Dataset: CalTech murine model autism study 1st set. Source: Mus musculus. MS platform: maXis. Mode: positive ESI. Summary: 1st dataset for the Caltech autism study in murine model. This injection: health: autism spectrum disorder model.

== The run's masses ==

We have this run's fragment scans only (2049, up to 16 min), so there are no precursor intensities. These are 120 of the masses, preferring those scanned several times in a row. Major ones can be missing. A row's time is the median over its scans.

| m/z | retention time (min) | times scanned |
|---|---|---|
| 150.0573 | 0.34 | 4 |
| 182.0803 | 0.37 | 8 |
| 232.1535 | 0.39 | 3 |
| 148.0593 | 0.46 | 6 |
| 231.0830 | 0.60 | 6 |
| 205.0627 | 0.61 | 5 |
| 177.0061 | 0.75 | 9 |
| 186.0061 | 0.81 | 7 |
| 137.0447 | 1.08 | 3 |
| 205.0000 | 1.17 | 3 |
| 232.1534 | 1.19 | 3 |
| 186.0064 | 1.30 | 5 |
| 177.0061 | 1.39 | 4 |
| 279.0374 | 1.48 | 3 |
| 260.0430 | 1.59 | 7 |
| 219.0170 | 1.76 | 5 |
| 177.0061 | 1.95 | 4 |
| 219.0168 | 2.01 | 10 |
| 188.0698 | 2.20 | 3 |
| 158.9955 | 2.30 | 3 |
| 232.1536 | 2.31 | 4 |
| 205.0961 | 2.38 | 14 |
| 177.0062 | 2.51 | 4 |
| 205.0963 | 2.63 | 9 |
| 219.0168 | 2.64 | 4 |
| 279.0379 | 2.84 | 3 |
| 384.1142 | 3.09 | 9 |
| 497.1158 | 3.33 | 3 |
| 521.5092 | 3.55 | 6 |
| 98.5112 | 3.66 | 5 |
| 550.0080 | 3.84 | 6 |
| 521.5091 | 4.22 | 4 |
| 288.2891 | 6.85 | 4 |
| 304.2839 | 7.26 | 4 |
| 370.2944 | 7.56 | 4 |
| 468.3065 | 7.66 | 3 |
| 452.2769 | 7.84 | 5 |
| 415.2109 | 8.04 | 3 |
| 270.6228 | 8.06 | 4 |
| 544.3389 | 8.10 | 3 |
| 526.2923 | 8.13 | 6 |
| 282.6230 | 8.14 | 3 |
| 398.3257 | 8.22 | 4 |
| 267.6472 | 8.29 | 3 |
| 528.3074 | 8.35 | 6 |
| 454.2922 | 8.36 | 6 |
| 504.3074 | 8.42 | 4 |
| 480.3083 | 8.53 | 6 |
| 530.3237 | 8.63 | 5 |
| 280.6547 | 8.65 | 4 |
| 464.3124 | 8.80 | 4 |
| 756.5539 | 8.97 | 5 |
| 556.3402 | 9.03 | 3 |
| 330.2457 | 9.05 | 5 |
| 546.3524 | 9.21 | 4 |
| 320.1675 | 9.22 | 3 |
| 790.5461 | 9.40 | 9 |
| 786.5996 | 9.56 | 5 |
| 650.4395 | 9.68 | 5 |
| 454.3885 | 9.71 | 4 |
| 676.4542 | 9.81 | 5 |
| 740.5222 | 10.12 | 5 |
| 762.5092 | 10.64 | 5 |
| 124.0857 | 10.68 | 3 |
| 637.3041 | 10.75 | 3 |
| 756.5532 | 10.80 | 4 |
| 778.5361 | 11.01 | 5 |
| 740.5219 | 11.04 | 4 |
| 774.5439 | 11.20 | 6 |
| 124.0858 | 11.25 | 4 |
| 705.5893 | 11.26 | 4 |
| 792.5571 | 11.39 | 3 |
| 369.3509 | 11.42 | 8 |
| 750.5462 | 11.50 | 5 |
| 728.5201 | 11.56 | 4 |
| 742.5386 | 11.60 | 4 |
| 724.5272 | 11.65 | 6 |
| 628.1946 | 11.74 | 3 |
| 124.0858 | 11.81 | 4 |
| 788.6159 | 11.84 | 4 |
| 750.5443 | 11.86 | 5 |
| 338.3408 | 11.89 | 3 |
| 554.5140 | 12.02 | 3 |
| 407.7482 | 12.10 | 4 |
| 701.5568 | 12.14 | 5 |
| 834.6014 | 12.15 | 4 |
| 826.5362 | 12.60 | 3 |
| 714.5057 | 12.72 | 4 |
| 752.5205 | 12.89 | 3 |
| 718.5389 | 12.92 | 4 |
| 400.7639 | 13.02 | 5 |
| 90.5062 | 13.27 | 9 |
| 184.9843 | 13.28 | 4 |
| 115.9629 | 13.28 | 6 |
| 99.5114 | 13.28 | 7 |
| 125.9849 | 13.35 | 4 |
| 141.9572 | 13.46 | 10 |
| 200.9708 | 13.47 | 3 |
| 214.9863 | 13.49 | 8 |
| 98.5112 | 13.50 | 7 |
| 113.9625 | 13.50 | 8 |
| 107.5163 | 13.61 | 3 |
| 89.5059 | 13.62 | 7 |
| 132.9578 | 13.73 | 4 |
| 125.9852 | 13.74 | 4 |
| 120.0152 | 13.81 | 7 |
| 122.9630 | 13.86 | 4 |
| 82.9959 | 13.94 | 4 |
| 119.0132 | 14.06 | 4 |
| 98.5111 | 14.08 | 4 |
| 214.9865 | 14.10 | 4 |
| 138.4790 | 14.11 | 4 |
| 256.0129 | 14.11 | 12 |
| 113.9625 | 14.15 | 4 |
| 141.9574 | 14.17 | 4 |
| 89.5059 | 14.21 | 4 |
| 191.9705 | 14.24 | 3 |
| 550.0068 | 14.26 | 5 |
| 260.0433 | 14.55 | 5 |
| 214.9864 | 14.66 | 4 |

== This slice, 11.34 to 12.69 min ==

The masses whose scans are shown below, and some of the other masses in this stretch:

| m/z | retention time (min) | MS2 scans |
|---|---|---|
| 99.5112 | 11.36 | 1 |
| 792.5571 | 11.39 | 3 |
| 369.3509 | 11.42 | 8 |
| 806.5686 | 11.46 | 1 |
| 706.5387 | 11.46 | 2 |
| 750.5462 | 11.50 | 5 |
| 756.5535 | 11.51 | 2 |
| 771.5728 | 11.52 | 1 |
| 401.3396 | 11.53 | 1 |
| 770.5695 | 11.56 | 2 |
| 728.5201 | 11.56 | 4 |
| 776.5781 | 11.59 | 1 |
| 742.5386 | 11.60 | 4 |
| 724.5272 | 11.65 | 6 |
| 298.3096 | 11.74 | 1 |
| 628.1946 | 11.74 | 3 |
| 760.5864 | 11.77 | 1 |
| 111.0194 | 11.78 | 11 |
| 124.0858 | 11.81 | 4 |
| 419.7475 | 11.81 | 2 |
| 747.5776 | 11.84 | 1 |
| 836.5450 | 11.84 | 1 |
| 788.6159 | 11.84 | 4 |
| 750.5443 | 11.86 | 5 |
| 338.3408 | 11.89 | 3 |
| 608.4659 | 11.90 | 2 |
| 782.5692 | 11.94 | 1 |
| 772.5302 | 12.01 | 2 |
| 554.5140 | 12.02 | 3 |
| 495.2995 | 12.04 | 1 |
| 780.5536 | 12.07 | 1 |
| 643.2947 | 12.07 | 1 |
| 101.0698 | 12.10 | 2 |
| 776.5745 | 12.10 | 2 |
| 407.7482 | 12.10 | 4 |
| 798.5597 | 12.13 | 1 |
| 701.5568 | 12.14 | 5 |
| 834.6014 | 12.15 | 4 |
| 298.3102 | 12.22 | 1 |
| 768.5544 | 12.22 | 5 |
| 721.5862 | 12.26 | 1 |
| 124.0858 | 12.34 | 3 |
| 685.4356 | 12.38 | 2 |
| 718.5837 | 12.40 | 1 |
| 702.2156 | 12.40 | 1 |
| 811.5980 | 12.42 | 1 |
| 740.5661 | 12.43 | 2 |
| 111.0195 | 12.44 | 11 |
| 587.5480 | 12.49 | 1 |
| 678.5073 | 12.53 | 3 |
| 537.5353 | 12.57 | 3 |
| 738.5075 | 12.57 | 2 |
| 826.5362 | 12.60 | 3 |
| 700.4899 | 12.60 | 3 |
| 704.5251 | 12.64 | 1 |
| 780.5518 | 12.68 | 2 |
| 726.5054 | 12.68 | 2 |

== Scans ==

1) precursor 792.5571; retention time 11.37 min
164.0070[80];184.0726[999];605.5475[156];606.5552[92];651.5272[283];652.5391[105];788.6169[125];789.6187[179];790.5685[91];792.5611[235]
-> Lipid PE 40:6 (C45H78NO8P, [M+H]+); chains and positions are not fixed. (p = 0.91).
Assigned peaks: 652.5391: C39H75NO4P+ loss of C6H4O4 | 605.5475: C39H73O4+ loss of C6H6NO4P | 184.0726: C5H15NO4P+

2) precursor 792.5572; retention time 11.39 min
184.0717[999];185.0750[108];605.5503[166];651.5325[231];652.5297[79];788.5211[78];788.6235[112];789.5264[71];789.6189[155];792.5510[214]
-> The ion is C45H79NO8P+. (p = 0.97). Likely class: Glycerophospholipids.
Assigned peaks: 651.5325: C43H71O4+ loss of C2H8NO4P | 605.5503: C39H73O4+ loss of C6H6NO4P | 184.0717: C5H15NO4P+

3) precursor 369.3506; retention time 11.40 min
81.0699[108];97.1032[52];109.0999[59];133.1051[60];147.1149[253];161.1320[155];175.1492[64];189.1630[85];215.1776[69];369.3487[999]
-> The ion is C27H45+.

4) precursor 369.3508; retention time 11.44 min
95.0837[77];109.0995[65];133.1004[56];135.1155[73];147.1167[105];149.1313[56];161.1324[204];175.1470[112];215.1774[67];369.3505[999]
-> The ion is C27H45+. (p = 1.00). Likely class: Steroids and steroid derivatives.
Assigned peaks: 369.3505: C27H45+ precursor | 215.1774: C16H23+ loss of C11H22 | 175.1470: C13H19+ loss of C14H26 | 161.1324: C12H17+ | 149.1313: C11H17+ | 147.1167: C11H15+ | 135.1155: C10H15+ | 133.1004: C10H13+

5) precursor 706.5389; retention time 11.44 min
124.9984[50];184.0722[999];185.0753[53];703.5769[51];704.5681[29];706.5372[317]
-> Lipid: PC 30:0 (C38H76NO8P, [M+H]+). Sum composition; the individual chains are not resolved.
Assigned peaks: 706.5372: C38H77NO8P+ precursor | 184.0722: C5H15NO4P+ | 124.9984: C2H6O4P+

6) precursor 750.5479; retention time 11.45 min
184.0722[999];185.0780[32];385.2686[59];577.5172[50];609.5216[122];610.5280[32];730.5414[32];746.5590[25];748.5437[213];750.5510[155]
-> The ion is C43H77NO7P+. (p = 0.97). Likely class: Glycerophospholipids.
Assigned peaks: 609.5216: C41H69O3+ loss of C2H8NO4P | 577.5172: C37H69O4+ loss of C6H8NO3P | 385.2686: C18H42O6P+ | 184.0722: C5H15NO4P+

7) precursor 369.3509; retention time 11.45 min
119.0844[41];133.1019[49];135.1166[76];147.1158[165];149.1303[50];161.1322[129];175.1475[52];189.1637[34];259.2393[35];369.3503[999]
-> The ion is C27H45+. (p = 1.00). Likely class: Steroids and steroid derivatives.
Assigned peaks: 369.3503: C27H45+ precursor | 259.2393: C19H31+ loss of C8H14 | 189.1637: C14H21+ loss of C13H24 | 175.1475: C13H19+ loss of C14H26 | 161.1322: C12H17+ | 147.1158: C11H15+ | 135.1166: C10H15+ | 133.1019: C10H13+ | 119.0844: C9H11+

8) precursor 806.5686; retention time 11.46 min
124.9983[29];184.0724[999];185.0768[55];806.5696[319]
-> Probably PC 38:6, C46H80NO8P, as [M+H]+. (p = 0.89).
Assigned peaks: 806.5696: C46H81NO8P+ precursor | 184.0724: C5H15NO4P+

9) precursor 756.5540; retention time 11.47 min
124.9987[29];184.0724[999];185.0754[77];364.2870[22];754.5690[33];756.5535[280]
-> Fragments are those of a phosphatidylcholine. Mass fits PC 34:3, C42H78NO8P, as [M+H]+.
Assigned peaks: 756.5535: C42H79NO8P+ precursor | 184.0724: C5H15NO4P+

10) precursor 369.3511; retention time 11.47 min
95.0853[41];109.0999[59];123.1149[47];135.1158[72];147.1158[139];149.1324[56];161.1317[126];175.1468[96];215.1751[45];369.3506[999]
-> The ion is C27H45+. (p = 1.00). Likely class: Steroids and steroid derivatives.
Assigned peaks: 369.3506: C27H45+ precursor | 175.1468: C13H19+ loss of C14H26 | 161.1317: C12H17+ | 149.1324: C11H17+ | 147.1158: C11H15+ | 135.1158: C10H15+ | 109.0999: C8H13+ | 95.0853: C7H11+

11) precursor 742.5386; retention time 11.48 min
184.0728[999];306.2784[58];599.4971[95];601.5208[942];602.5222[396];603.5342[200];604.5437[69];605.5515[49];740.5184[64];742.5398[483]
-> The ion is C41H77NO8P+. (p = 0.99).
Assigned peaks: 742.5398: C41H77NO8P+ precursor | 605.5515: C39H73O4+ loss of C2H4NO4P | 603.5342: C39H71O4+ loss of C2H6NO4P | 601.5208: C39H69O4+ loss of C2H8NO4P | 306.2784: C20H36NO+ | 184.0728: C5H15NO4P+

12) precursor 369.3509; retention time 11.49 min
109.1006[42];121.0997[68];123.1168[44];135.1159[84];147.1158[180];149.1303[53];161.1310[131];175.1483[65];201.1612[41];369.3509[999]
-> The ion is C27H45+. (p = 1.00). Likely class: Steroids and steroid derivatives.
Assigned peaks: 369.3509: C27H45+ precursor | 175.1483: C13H19+ loss of C14H26 | 161.1310: C12H17+ | 147.1158: C11H15+ | 135.1159: C10H15+ | 123.1168: C9H15+ | 121.0997: C9H13+ | 109.1006: C8H13+

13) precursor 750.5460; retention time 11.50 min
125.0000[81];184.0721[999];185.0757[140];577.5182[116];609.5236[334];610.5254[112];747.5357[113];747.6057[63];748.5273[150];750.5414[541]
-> The ion is C43H77NO7P+. (p = 0.97). Likely class: Glycerophospholipids.
Assigned peaks: 750.5414: C43H77NO7P+ precursor | 609.5236: C41H69O3+ loss of C2H8NO4P | 577.5182: C37H69O4+ loss of C6H8NO3P | 184.0721: C5H15NO4P+ | 125.0000: C2H6O4P+

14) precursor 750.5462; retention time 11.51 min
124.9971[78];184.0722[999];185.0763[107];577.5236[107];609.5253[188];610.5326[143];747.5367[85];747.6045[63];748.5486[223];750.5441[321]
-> The ion is C43H77NO7P+. (p = 0.97).
Assigned peaks: 750.5441: C43H77NO7P+ precursor | 610.5326: C37H73NO3P+ loss of C6H4O4 | 609.5253: C41H69O3+ loss of C2H8NO4P | 577.5236: C40H67NO+• | 184.0722: C5H15NO4P+

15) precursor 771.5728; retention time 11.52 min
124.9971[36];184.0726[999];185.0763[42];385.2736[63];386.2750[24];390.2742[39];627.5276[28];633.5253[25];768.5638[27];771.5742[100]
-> Tentative composition C43H81NO8P+.

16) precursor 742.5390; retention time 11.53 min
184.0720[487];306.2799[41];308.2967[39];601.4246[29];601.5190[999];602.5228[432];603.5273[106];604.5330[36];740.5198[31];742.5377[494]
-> The ion is C41H77NO8P+. (p = 0.99). Likely class: Glycerophospholipids.
Assigned peaks: 742.5377: C41H77NO8P+ precursor | 601.5190: C39H69O4+ loss of C2H8NO4P | 306.2799: C20H36NO+ | 184.0720: C5H15NO4P+

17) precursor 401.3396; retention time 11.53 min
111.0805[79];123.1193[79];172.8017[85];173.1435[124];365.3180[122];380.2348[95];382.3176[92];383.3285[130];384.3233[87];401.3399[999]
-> Tentative composition C27H45O2+.

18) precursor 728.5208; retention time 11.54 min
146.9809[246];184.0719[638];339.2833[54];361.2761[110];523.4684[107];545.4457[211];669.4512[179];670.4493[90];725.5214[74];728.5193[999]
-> The ion is C38H76NNaO8P+. (p = 0.97). Likely class: Glycerophospholipids. Another ion of the same compound would help confirm this.
Assigned peaks: 728.5193: C38H76NNaO8P+ precursor | 361.2761: C26H35N+• | 339.2833: C19H40NaO3+ | 146.9809: C2H5NaO4P+

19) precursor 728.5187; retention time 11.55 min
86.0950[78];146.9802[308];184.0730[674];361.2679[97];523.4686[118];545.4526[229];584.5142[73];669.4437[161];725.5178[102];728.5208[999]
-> Tentative composition C38H76NNaO8P+. (p = 0.71). Likely class: Glycerophospholipids.
Assigned peaks: 669.4437: C35H67NaO8P+ loss of C3H9N | 361.2679: C21H38NaO3+ | 146.9802: C2H5NaO4P+ | 86.0950: C5H12N+

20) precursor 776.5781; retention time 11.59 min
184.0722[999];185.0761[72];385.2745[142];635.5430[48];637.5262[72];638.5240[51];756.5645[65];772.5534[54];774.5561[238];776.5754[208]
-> Likely formula C42H82NO9P ([M+H]+, ion C42H83NO9P+). (p = 0.95). Likely class: Glycerophospholipids.
Assigned peaks: 776.5754: C42H83NO9P+ precursor | 638.5240: C38H73NO4P+ loss of C4H10O5 | 184.0722: C5H15NO4P+

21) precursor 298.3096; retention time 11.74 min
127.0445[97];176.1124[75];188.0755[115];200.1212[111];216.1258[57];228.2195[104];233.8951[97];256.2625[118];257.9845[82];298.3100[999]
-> Likely formula C19H39NO ([M+H]+, ion C19H40NO+).

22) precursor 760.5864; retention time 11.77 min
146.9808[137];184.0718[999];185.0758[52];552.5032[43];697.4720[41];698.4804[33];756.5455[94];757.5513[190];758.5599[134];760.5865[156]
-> Lipid PC 34:1 (C42H82NO8P, [M+H]+); chains and positions are not fixed. This scan alone may not settle the call. (p = 0.93).
Assigned peaks: 760.5865: C42H83NO8P+ precursor | 184.0718: C5H15NO4P+

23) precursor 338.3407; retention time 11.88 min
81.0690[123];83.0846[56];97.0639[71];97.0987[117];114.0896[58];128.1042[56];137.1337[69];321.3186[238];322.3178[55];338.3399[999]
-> The ion is C22H44NO+.

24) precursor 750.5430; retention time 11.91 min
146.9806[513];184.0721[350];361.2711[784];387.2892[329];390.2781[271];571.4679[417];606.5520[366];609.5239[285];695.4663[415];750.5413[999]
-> Tentative composition C43H77NO7P+. (p = 0.78). Likely class: Glycerophospholipids.
Assigned peaks: 750.5413: C43H77NO7P+ precursor | 609.5239: C41H69O3+ loss of C2H8NO4P | 571.4679: C37H63O4+ loss of C6H14NO3P | 387.2892: C25H39O3+ | 361.2711: C23H37O3+ | 184.0721: C5H15NO4P+

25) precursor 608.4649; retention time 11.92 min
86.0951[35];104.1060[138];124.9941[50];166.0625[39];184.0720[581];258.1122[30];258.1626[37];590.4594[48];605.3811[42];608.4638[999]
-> Lipid: LPC 24:0 (C32H66NO7P, [M+H]+).
Assigned peaks: 608.4638: C32H67NO7P+ precursor | 184.0720: C5H15NO4P+ | 166.0625: C5H13NO3P+ | 104.1060: C5H14NO+ | 86.0951: C5H12N+

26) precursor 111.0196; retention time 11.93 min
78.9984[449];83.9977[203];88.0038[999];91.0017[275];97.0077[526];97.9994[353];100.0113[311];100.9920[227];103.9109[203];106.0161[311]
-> The ion is C2H8O3P+. This scan alone may not settle the call. Some main peaks are unassigned, so the spectrum may be mixed.

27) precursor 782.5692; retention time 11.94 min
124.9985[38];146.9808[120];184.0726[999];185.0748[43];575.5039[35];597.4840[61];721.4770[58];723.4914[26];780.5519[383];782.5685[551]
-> Tentative composition C44H81NO8P+. (p = 0.70). Likely class: Glycerophospholipids.
Assigned peaks: 782.5685: C44H81NO8P+ precursor | 184.0726: C5H15NO4P+

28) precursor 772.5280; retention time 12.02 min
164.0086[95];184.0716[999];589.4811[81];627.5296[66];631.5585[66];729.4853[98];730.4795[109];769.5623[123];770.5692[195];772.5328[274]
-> Tentative composition C45H75NO7P+.
Assigned peaks: 772.5328: C45H75NO7P+ precursor | 730.4795: C42H69NO7P+ loss of C3H6 | 729.4853: C43H70O7P+ loss of C2H5N | 627.5296: C41H71O4+ loss of C4H4NO3P | 184.0716: C5H15NO4P+

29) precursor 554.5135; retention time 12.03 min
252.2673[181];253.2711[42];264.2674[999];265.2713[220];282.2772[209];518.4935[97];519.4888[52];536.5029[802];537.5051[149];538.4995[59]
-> Likely formula C34H67NO4 ([M+H]+, ion C34H68NO4+). (p = 0.98).
Assigned peaks: 536.5029: C34H66NO3+ loss of H2O | 518.4935: C34H64NO2+ loss of 2 H2O | 282.2772: C18H36NO+ | 264.2674: C18H34N+ | 252.2673: C17H34N+

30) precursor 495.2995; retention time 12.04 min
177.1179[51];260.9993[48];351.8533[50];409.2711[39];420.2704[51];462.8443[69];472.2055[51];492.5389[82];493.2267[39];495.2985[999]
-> The ion is C29H45NaO3P+. Another ion of the same compound would help confirm this.

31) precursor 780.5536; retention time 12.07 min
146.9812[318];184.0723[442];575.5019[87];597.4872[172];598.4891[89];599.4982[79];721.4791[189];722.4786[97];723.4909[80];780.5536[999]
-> Tentative composition C42H80NNaO8P+. (p = 0.62). Likely class: Glycerophospholipids.
Assigned peaks: 780.5536: C42H80NNaO8P+ precursor | 723.4909: C39H73NaO8P+ loss of C3H7N | 722.4786: C39H72NaO8P+• | 721.4791: C39H71NaO8P+ loss of C3H9N | 146.9812: C2H5NaO4P+

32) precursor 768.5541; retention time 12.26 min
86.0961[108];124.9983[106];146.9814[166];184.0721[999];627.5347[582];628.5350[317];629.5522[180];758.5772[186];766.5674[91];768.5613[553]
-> Neutral losses: C2H8NO4P to 627.5347. No formula scored well. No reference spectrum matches.

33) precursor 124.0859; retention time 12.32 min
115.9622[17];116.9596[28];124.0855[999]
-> Tentative composition C6H10N3+. This scan alone may not settle the call.

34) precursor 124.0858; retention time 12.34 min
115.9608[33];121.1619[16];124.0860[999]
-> Tentative composition C6H10N3+. This scan alone may not settle the call.

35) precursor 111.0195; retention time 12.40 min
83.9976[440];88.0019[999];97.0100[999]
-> The ion is C2H8O3P+. This scan alone may not settle the call.

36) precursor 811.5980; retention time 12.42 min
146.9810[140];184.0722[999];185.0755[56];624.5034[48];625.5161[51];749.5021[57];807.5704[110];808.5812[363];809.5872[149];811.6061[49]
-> Probably PC 38:4, C46H84NO8P, as [M+H]+. What was isolated is the M+1 isotope of that ion. (p = 0.71)

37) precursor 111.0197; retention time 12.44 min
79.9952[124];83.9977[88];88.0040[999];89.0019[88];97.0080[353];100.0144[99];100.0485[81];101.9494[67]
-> Tentative composition C2H8O3P+. This scan alone may not settle the call. Some main peaks are unassigned, so the spectrum may be mixed.

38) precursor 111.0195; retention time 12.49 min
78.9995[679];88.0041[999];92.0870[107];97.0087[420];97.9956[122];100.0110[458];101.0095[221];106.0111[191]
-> The ion is C2H8O3P+. This scan alone may not settle the call. Some main peaks are unassigned, so the spectrum may be mixed.

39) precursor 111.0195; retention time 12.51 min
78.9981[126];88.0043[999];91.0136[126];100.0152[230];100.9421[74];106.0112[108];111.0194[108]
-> The ion is C2H8O3P+. This scan alone may not settle the call. Some main peaks are unassigned, so the spectrum may be mixed.

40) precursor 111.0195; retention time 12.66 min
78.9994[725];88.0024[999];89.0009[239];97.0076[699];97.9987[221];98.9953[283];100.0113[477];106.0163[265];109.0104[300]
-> Tentative composition C2H8O3P+. This scan alone may not settle the call. Some main peaks are unassigned, so the spectrum may be mixed.

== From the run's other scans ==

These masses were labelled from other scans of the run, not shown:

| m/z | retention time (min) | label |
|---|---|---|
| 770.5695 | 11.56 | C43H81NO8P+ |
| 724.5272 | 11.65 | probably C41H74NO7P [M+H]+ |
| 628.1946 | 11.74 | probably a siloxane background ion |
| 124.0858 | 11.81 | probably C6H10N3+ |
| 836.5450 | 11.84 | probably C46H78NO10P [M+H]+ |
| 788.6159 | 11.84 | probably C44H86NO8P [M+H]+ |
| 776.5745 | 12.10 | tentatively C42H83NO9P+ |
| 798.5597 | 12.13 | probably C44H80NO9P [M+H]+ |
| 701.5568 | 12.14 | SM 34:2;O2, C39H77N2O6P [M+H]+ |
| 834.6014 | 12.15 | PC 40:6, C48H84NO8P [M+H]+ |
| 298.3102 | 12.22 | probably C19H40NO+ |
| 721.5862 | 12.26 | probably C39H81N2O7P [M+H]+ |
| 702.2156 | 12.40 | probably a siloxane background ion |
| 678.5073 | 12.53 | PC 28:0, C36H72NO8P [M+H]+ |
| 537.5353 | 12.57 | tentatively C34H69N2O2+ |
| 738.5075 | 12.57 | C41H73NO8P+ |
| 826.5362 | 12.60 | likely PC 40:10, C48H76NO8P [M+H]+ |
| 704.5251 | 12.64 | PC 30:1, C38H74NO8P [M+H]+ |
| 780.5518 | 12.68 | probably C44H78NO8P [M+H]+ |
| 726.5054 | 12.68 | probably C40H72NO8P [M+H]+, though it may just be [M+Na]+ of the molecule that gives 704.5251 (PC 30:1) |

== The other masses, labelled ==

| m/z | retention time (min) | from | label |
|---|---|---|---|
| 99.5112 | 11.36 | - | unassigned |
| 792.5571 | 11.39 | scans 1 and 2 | PE 40:6, C45H78NO8P [M+H]+ |
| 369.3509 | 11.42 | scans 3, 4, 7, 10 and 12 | probably C27H45+ |
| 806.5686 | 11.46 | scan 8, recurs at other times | likely PC 38:6, C46H80NO8P [M+H]+ (perhaps background, or a peak's tail) |
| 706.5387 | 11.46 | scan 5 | PC 30:0, C38H76NO8P [M+H]+ |
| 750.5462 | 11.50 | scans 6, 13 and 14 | C43H77NO7P+ |
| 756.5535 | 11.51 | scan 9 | PC 34:3, C42H78NO8P [M+H]+ |
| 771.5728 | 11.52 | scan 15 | perhaps an isotope peak of C43H81NO8P+ |
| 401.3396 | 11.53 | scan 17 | tentatively C27H45O2+ |
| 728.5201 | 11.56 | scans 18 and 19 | probably C38H76NNaO8P+ |
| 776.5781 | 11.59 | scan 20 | probably C42H82NO9P [M+H]+ |
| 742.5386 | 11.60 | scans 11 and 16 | C41H77NO8P+ |
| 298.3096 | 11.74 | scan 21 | probably C19H39NO [M+H]+ |
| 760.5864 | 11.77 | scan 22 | likely PC 34:1, C42H82NO8P [M+H]+ |
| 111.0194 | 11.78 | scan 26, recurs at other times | probably C2H8O3P+ (the spectrum may be mixed) (perhaps background, or a peak's tail) |
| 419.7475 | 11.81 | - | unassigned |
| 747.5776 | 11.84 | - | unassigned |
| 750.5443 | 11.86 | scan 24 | tentatively C43H77NO7P+ |
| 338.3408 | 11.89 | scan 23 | probably C22H44NO+ |
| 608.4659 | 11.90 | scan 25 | LPC 24:0, C32H66NO7P [M+H]+ |
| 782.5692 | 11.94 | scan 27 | tentatively C44H81NO8P+ |
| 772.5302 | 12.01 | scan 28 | tentatively C45H75NO7P+ |
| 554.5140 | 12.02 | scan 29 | probably C34H67NO4 [M+H]+ |
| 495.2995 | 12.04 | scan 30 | probably C29H45NaO3P+ |
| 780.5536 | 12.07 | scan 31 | tentatively C42H80NNaO8P+ |
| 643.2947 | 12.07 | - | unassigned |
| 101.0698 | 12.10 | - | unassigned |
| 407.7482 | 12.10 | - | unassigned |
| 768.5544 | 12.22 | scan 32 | unassigned |
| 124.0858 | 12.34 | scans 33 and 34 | tentatively C6H10N3+ |
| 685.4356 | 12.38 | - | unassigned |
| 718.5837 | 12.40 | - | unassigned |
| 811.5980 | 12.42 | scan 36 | perhaps an isotope peak of C46H85NO8P+ |
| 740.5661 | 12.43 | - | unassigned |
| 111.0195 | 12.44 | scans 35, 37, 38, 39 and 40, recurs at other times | probably C2H8O3P+ (perhaps background, or a peak's tail) |
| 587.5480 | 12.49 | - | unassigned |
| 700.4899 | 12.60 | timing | probably [M+Na]+ of the molecule that gives 678.5073 (PC 28:0) |

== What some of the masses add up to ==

- At 12.53 min, 2 masses probably come from one molecule, PC 28:0 (C36H72NO8P): 678.5073 [M+H]+ and 700.4899 [M+Na]+.